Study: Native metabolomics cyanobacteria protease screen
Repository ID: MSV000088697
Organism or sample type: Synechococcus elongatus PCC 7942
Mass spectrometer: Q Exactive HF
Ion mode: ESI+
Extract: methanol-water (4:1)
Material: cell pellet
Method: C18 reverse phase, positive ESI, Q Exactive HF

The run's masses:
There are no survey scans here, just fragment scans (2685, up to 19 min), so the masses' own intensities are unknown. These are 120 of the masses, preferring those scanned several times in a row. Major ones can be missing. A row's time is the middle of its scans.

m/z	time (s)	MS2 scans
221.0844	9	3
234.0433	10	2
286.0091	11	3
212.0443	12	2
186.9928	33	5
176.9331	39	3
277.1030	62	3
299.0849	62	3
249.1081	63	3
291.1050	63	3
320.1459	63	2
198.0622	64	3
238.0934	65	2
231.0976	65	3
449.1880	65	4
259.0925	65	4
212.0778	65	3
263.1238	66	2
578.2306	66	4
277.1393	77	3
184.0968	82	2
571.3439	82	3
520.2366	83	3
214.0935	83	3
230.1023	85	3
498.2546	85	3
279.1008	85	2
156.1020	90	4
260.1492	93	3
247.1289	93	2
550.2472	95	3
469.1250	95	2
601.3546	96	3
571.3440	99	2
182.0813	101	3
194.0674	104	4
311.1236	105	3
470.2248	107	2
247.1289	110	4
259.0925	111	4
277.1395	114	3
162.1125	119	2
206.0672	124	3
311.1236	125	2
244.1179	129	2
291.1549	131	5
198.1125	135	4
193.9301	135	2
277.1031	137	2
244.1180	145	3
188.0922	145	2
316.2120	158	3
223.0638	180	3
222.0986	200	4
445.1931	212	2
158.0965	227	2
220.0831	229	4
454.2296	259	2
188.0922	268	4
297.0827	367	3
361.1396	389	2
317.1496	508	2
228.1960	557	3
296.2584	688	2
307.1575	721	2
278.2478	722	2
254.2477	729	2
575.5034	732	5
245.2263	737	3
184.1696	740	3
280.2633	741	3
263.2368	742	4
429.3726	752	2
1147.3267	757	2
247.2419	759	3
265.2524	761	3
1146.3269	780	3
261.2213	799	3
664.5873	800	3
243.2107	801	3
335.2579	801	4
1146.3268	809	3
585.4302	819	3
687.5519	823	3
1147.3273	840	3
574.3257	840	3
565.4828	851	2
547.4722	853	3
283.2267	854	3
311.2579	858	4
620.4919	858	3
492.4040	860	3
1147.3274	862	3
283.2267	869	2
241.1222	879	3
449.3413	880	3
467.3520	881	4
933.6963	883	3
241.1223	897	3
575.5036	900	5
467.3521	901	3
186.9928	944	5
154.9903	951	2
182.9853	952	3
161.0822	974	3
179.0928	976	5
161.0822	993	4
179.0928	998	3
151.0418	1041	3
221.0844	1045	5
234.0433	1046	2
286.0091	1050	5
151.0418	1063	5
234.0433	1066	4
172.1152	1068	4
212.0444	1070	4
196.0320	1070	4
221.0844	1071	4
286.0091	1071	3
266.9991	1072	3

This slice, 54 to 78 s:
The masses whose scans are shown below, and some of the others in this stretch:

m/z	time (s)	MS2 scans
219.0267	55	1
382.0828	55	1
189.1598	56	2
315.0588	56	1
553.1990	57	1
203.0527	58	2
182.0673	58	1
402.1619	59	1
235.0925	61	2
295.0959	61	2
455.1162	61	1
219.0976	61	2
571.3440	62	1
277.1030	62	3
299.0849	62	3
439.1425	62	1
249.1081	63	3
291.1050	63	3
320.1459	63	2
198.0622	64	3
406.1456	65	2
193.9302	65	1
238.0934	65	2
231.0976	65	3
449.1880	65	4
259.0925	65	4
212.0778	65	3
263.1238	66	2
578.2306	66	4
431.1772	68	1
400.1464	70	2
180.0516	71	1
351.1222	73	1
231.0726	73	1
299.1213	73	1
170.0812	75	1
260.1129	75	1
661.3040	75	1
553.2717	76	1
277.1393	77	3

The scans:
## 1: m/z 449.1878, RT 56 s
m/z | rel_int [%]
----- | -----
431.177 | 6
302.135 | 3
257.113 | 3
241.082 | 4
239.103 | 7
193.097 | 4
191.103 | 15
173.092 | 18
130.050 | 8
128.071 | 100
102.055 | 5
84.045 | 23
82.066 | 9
Ion C17H29N4O10+, likely [M+H]+ of C17H28N4O10; structure open.
Annotated peaks:
82.066 = C5H8N+
84.045 = C4H6NO+
102.055 = C4H8NO2+
128.071 = C6H10NO2+
130.050 = C5H8NO3+
173.092 = C7H13N2O3+
191.103 = C7H15N2O4+
193.097 = C10H13N2O2+
239.103 = C11H15N2O4+
241.082 = C10H13N2O5+
431.177 = C17H27N4O9+
Chance of each structure for C17H28N4O10 [M+H]+:
0.11 NC(CCCC(NC(=O)CCC(NC(=O)C(N)CCC(=O)O)C(=O)O)C(=O)O)C(=O)O (in silico)
0.07 NC(CCCC(NC(=O)CCC(NC(=O)CCC(N)C(=O)O)C(=O)O)C(=O)O)C(=O)O (in silico)
0.82 none of these

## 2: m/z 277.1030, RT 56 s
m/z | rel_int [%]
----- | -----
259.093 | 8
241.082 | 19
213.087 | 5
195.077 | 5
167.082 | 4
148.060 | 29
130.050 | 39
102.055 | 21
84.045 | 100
[M+H]+ of C10H16N2O7, probably .gamma.-Glutamyl-L-glutamic Acid, NC(CCC(=O)NC(CCC(=O)O)C(=O)O)C(=O)O. Class: Carboxylic acids and derivatives.
Annotated peaks:
84.045 = C4H6NO+
102.055 = C4H8NO2+
130.050 = C5H8NO3+
148.060 = C5H10NO4+
167.082 = C8H11N2O2+
195.077 = C9H11N2O3+
213.087 = C9H13N2O4+
241.082 = C10H13N2O5+
259.093 = C10H15N2O6+
Chance of each structure for C10H16N2O7 [M+H]+:
0.80 .gamma.-Glutamyl-L-glutamic Acid, NC(CCC(=O)NC(CCC(=O)O)C(=O)O)C(=O)O
0.05 Glu-glu, NC(CCC(=O)O)C(=O)NC(CCC(=O)O)C(=O)O
0.15 none of these

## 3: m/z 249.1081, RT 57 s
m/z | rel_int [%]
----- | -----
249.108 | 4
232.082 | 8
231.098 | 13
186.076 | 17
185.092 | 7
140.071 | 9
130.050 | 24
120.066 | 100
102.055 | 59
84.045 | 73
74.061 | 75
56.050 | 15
[M+H]+ of C9H16N2O6, probably gamma-glutamylthreonine, CC(O)C(NC(=O)CCC(N)C(=O)O)C(=O)O. Class: Carboxylic acids and derivatives.
Annotated peaks:
56.050 = C3H6N+
74.061 = C3H8NO+
84.045 = C4H6NO+
102.055 = C4H8NO2+
120.066 = C4H10NO3+
130.050 = C5H8NO3+
140.071 = C7H10NO2+
185.092 = C8H13N2O3+
186.076 = C8H12NO4+
231.098 = C9H15N2O5+
232.082 = C9H14NO6+
249.108 = precursor
Chance of each structure for C9H16N2O6 [M+H]+:
0.77 gamma-glutamylthreonine, CC(O)C(NC(=O)CCC(N)C(=O)O)C(=O)O
0.23 none of these

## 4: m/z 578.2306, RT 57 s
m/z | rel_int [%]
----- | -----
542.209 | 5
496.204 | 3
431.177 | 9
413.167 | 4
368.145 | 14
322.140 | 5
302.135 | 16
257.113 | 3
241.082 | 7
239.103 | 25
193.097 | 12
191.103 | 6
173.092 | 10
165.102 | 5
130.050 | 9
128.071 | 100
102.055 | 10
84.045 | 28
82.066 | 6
Ion C22H36N5O13+, likely [M+H]+ of C22H35N5O13; structure open. Class: Carboxylic acids and derivatives.
Annotated peaks:
82.066 = C5H8N+
84.045 = C4H6NO+
102.055 = C4H8NO2+
128.071 = C6H10NO2+
130.050 = C5H8NO3+
165.102 = C9H13N2O+
173.092 = C7H13N2O3+
191.103 = C7H15N2O4+
193.097 = C10H13N2O2+
239.103 = C11H15N2O4+
241.082 = C10H13N2O5+
302.135 = C12H20N3O6+
322.140 = C15H20N3O5+
368.145 = C16H22N3O7+
542.209 = C22H32N5O11+
Chance of each structure for C22H35N5O13 [M+H]+:
0.11 NC(CCC(=O)NC(CCCC(NC(=O)CCC(NC(=O)CCC(N)C(=O)O)C(=O)O)C(=O)O)C(=O)O)C(=O)O (in silico)
0.05 NC(CCCC(NC(=O)CCC(NC(=O)CCC(NC(=O)CCC(N)C(=O)O)C(=O)O)C(=O)O)C(=O)O)C(=O)O (in silico)
0.84 none of these

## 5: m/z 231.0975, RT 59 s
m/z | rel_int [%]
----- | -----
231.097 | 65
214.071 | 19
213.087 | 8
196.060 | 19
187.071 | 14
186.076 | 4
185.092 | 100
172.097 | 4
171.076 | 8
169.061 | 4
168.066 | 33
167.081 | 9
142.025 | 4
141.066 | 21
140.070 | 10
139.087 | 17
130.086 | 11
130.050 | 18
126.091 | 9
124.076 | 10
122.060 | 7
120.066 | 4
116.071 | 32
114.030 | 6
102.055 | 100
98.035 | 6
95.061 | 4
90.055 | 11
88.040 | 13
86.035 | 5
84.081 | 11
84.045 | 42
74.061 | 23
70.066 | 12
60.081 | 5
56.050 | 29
Comes out with scan 3, and together they fit one molecule, C9H16N2O6, as [M+H]+ there and [M+H-H2O]+ here. The ion is then C9H15N2O5+.
Annotated peaks:
56.050 = C3H6N+
60.081 = C3H10N+
70.066 = C4H8N+
74.061 = C3H8NO+
84.045 = C4H6NO+
84.081 = C5H10N+
88.040 = C3H6NO2+
90.055 = C3H8NO2+
95.061 = C5H7N2+
102.055 = C4H8NO2+
116.071 = C5H10NO2+
120.066 = C4H10NO3+
122.060 = C7H8NO+
124.076 = C7H10NO+
126.091 = C7H12NO+
130.050 = C5H8NO3+
130.086 = C6H12NO2+
139.087 = C7H11N2O+
140.070 = C7H10NO2+
141.066 = C6H9N2O2+
167.081 = C8H11N2O2+
168.066 = C8H10NO3+
169.061 = C7H9N2O3+
171.076 = C7H11N2O3+
172.097 = C8H14NO3+
185.092 = C8H13N2O3+
186.076 = C8H12NO4+
187.071 = C7H11N2O4+
196.060 = C9H10NO4+
213.087 = C9H13N2O4+
214.071 = C9H12NO5+
231.097 = precursor

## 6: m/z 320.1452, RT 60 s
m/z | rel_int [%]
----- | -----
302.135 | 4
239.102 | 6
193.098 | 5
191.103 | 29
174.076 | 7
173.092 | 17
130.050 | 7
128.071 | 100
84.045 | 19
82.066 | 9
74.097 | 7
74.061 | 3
[M+H]+ of C12H21N3O7; best candidate, uncertain: gamma-glutamyl-meso-diaminopimelic acid, NC(CCCC(NC(=O)CCC(N)C(=O)O)C(=O)O)C(=O)O. Class: Carboxylic acids and derivatives.
Annotated peaks:
74.097 = C4H12N+
82.066 = C5H8N+
84.045 = C4H6NO+
128.071 = C6H10NO2+
130.050 = C5H8NO3+
173.092 = C7H13N2O3+
174.076 = C7H12NO4+
191.103 = C7H15N2O4+
193.098 = C10H13N2O2+
239.102 = C11H15N2O4+
Chance of each structure for C12H21N3O7 [M+H]+:
0.66 gamma-glutamyl-meso-diaminopimelic acid, NC(CCCC(NC(=O)CCC(N)C(=O)O)C(=O)O)C(=O)O
0.04 NC(CCCC(N)C(=O)OC(=O)C(N)CCC(=O)O)C(=O)O
0.30 none of these

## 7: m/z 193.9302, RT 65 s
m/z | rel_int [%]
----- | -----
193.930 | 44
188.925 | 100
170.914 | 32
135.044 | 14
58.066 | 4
Likely inorganic or metal-containing ion.

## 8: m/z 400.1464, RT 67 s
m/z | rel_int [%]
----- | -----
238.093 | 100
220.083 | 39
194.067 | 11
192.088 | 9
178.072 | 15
Ion C15H22N5O8+, likely [M+H]+ of C15H21N5O8; structure open.
Annotated peaks:
192.088 = C8H10N5O+
220.083 = C9H10N5O2+
238.093 = C9H12N5O3+
Chance of each structure for C15H21N5O8 [M+H]+:
0.13 biopterin-a-glucoside, CC(OC1OC(CO)C(O)C(O)C1O)C(O)c1cnc2nc(N)[nH]c(=O)c2n1
0.87 none of these

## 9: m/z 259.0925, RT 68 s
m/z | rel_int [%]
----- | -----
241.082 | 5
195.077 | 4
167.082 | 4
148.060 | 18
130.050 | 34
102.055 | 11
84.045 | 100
Appears at about the same time as scan 2, and together they fit one molecule, C10H16N2O7, as [M+H]+ there and [M+H-H2O]+ here. That would make the ion C10H15N2O6+.
Annotated peaks:
84.045 = C4H6NO+
102.055 = C4H8NO2+
130.050 = C5H8NO3+
148.060 = C5H10NO4+
241.082 = C10H13N2O5+

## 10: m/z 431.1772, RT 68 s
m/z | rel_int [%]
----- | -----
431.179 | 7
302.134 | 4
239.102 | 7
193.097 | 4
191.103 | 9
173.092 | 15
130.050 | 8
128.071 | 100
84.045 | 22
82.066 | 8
Comes out with scan 1, and together they fit one molecule, C17H28N4O10, as [M+H]+ there and [M+H-H2O]+ here. That would make the ion C17H27N4O9+.
Annotated peaks:
82.066 = C5H8N+
84.045 = C4H6NO+
128.071 = C6H10NO2+
130.050 = C5H8NO3+
173.092 = C7H13N2O3+
191.103 = C7H15N2O4+
239.102 = C11H15N2O4+
302.134 = C12H20N3O6+
431.179 = precursor

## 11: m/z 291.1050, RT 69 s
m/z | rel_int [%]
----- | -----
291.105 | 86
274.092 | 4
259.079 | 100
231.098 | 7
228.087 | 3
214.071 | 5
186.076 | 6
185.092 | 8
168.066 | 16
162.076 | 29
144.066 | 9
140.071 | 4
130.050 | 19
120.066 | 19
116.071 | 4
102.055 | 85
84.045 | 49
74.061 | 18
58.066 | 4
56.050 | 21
Neutral losses: CH4O to 259.079. Low-mass fragments fit 168.066 C8H10NO3+, 144.066 C6H10NO3+, 130.050 C5H8NO3+, 120.066 C4H10NO3+, 102.055 C4H8NO2+, 84.045 C4H6NO+, 74.061 C3H8NO+. Commonly read as 84.045 (glutamate or glutamine fragment), though other structures fit.

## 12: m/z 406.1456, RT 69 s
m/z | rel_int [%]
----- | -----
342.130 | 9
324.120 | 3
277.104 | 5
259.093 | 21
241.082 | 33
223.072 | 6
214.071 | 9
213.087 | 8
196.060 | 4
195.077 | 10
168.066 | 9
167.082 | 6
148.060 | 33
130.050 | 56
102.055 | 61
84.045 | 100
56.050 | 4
Tentatively H-Glu-Glu-Glu-OH, NC(CCC(=O)O)C(=O)NC(CCC(=O)O)C(=O)NC(CCC(=O)O)C(=O)O or a related isomer (C15H23N3O10, [M+H]+).
Annotated peaks:
84.045 = C4H6NO+
102.055 = C4H8NO2+
130.050 = C5H8NO3+
148.060 = C5H10NO4+
167.082 = C8H11N2O2+
168.066 = C8H10NO3+
195.077 = C9H11N2O3+
213.087 = C9H13N2O4+
214.071 = C9H12NO5+
223.072 = C10H11N2O4+
241.082 = C10H13N2O5+
259.093 = C10H15N2O6+
277.104 = C10H17N2O7+
342.130 = C14H20N3O7+

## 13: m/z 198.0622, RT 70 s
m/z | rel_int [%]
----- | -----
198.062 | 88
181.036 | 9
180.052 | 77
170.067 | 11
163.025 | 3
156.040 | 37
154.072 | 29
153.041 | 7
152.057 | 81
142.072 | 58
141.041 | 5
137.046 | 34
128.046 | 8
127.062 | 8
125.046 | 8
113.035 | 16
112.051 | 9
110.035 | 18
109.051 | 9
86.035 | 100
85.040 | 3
Ion C6H8N5O3+, likely [M+H]+ of C6H7N5O3; structure open.
Annotated peaks:
109.051 = C4H5N4+
110.035 = C4H4N3O+
112.051 = C4H6N3O+
113.035 = C4H5N2O2+
125.046 = C4H5N4O+
127.062 = C4H7N4O+
128.046 = C4H6N3O2+
137.046 = C5H5N4O+
141.041 = C4H5N4O2+
152.057 = C5H6N5O+
153.041 = C5H5N4O2+
154.072 = C5H8N5O+
156.040 = C5H6N3O3+
170.067 = C5H8N5O2+
180.052 = C6H6N5O2+
181.036 = C6H5N4O3+
198.062 = precursor
Chance of each structure for C6H7N5O3 [M+H]+:
0.10 CN1C(=O)NC2=NNC=NC2(O)C1=O
0.07 Nc1nc(=O)c2c([nH]1)NC(O)C(=O)N2 (in silico)
0.05 NC1=NC2=NCC(=O)NC2(O)C(=O)N1 (in silico)
0.78 none of these

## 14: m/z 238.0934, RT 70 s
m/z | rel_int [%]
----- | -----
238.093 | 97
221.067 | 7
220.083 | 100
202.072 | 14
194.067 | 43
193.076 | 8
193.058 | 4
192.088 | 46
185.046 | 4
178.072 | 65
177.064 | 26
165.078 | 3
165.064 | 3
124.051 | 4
Level 2: Biopterin | C9H11N5O3 | [M+H]+ | CC(O)C(O)c1cnc2[nH]c(N)nc(=O)c2n1.
Annotated peaks:
124.051 = C5H6N3O+
165.078 = C7H9N4O+
177.064 = C7H7N5O+•
178.072 = C7H8N5O+
185.046 = C9H5N4O+
192.088 = C8H10N5O+
194.067 = C7H8N5O2+
202.072 = C9H8N5O+
220.083 = C9H10N5O2+
221.067 = C9H9N4O3+
238.093 = precursor

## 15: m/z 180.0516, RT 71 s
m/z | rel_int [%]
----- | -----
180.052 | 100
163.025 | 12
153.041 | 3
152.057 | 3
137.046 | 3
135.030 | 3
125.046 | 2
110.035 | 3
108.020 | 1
Composition C6H6N5O2+; not identified further. Class: Pteridines and derivatives.
Annotated peaks:
108.020 = C4H2N3O+
110.035 = C4H4N3O+
125.046 = C4H5N4O+
135.030 = C5H3N4O+
137.046 = C5H5N4O+
152.057 = C5H6N5O+
153.041 = C5H5N4O2+
180.052 = precursor

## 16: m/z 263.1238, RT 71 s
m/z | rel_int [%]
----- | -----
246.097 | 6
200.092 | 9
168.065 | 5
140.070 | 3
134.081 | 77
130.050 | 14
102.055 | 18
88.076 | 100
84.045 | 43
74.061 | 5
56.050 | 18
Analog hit: gamma-Glutamylleucine | CC(C)CC(NC(=O)CCC(N)C(=O)O)C(=O)O | [M+H]+ | delta +1.9793 | +O -CH2. Likely C10H18N2O6, observed as [M+H]+. The formula is firmer than the structure.
Annotated peaks:
56.050 = C3H6N+
84.045 = C4H6NO+
88.076 = C4H10NO+
102.055 = C4H8NO2+
130.050 = C5H8NO3+
134.081 = C5H12NO3+
200.092 = C9H14NO4+
246.097 = C10H16NO6+

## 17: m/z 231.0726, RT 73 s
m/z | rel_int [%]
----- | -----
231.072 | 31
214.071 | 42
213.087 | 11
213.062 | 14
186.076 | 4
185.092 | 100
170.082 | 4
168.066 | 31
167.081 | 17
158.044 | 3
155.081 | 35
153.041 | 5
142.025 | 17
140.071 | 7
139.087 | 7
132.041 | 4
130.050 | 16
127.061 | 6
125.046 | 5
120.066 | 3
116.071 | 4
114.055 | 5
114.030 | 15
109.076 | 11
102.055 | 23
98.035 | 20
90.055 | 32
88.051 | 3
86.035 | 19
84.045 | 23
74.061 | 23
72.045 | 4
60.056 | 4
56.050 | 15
Ion C7H11N4O5+, likely [M+H]+ of C7H10N4O5; structure open.

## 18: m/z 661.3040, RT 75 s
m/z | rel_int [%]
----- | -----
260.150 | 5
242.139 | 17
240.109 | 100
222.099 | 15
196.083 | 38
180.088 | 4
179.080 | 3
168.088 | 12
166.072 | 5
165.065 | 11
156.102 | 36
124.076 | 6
Low-mass fragments fit 168.088 C6H10N5O+, 156.102 C8H14NO2+, 124.076 C7H10NO+.

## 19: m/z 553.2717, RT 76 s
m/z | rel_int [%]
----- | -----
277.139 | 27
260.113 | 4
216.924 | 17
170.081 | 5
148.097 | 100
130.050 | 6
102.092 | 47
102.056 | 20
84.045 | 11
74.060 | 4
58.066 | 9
Ion C22H41N4O12+, likely [2M+H]+ of C11H20N2O6; structure open. Class: Carboxylic acids and derivatives. This ion alone may not settle the call.
Annotated peaks:
58.066 = C3H8N+
74.060 = C3H8NO+
84.045 = C4H6NO+
102.056 = C4H8NO2+
102.092 = C5H12NO+
130.050 = C5H8NO3+
148.097 = C6H14NO3+
170.081 = C8H12NO3+
260.113 = C11H18NO6+
277.139 = C11H21N2O6+

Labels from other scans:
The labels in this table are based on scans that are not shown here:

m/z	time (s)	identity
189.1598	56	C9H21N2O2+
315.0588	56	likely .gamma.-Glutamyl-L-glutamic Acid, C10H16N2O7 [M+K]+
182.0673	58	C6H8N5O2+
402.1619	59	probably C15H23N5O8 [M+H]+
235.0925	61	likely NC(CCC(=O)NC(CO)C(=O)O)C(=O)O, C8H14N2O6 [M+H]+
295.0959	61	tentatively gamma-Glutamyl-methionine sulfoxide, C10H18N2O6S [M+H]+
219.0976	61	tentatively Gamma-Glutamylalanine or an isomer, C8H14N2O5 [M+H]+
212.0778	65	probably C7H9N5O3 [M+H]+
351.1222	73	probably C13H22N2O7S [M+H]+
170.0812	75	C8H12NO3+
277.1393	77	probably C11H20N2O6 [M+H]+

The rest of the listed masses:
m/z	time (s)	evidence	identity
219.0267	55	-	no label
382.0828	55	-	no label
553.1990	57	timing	probably [2M+H]+ of the molecule that gives 277.1030 (likely .gamma.-Glutamyl-L-glutamic Acid)
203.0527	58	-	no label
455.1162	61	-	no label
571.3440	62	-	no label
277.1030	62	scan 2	likely .gamma.-Glutamyl-L-glutamic Acid, C10H16N2O7 [M+H]+
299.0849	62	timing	probably [M+Na]+ of the molecule that gives 277.1030 (likely .gamma.-Glutamyl-L-glutamic Acid)
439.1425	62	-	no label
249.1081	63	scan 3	likely gamma-glutamylthreonine, C9H16N2O6 [M+H]+
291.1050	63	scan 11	no label
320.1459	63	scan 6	tentatively gamma-glutamyl-meso-diaminopimelic acid, C12H21N3O7 [M+H]+
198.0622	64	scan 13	probably C6H7N5O3 [M+H]+
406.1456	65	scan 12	tentatively H-Glu-Glu-Glu-OH or an isomer, C15H23N3O10 [M+H]+
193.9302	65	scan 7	probably an inorganic or metal-containing ion
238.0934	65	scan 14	putatively Biopterin, C9H11N5O3 [M+H]+
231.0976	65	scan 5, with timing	probably [M+H-H2O]+ of the molecule that gives 249.1081 (likely gamma-glutamylthreonine)
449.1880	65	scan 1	probably C17H28N4O10 [M+H]+
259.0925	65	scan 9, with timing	probably [M+H-H2O]+ of the molecule that gives 277.1030 (likely .gamma.-Glutamyl-L-glutamic Acid)
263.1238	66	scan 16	probably C10H18N2O6 [M+H]+
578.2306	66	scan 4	probably C22H35N5O13 [M+H]+
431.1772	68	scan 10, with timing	probably [M+H-H2O]+ of the molecule that gives 449.1880 (C17H28N4O10)
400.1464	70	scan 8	probably C15H21N5O8 [M+H]+
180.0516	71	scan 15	C6H6N5O2+
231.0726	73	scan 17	probably C7H10N4O5 [M+H]+
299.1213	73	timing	probably [M+Na]+ of the molecule that gives 277.1393 (C11H20N2O6)
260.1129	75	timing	probably [M+H-NH3]+ of the molecule that gives 277.1393 (C11H20N2O6)
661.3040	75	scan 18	no label
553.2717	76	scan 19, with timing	probably [2M+H]+ of the molecule that gives 277.1393 (C11H20N2O6)

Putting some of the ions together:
- At 62 s, 4 masses probably come from one molecule, likely .gamma.-Glutamyl-L-glutamic Acid (C10H16N2O7): 277.1030 [M+H]+, 299.0849 [M+Na]+, 259.0925 [M+H-H2O]+ and 553.1990 [2M+H]+.
- At 63 s, 2 masses probably come from one molecule, likely gamma-glutamylthreonine (C9H16N2O6): 249.1081 [M+H]+ and 231.0976 [M+H-H2O]+.
- At 65 s, 2 masses probably come from one molecule, C17H28N4O10: 449.1880 [M+H]+ and 431.1772 [M+H-H2O]+.
- At 77 s, 4 masses probably come from one molecule, C11H20N2O6: 277.1393 [M+H]+, 299.1213 [M+Na]+, 553.2717 [2M+H]+ and 260.1129 [M+H-NH3]+.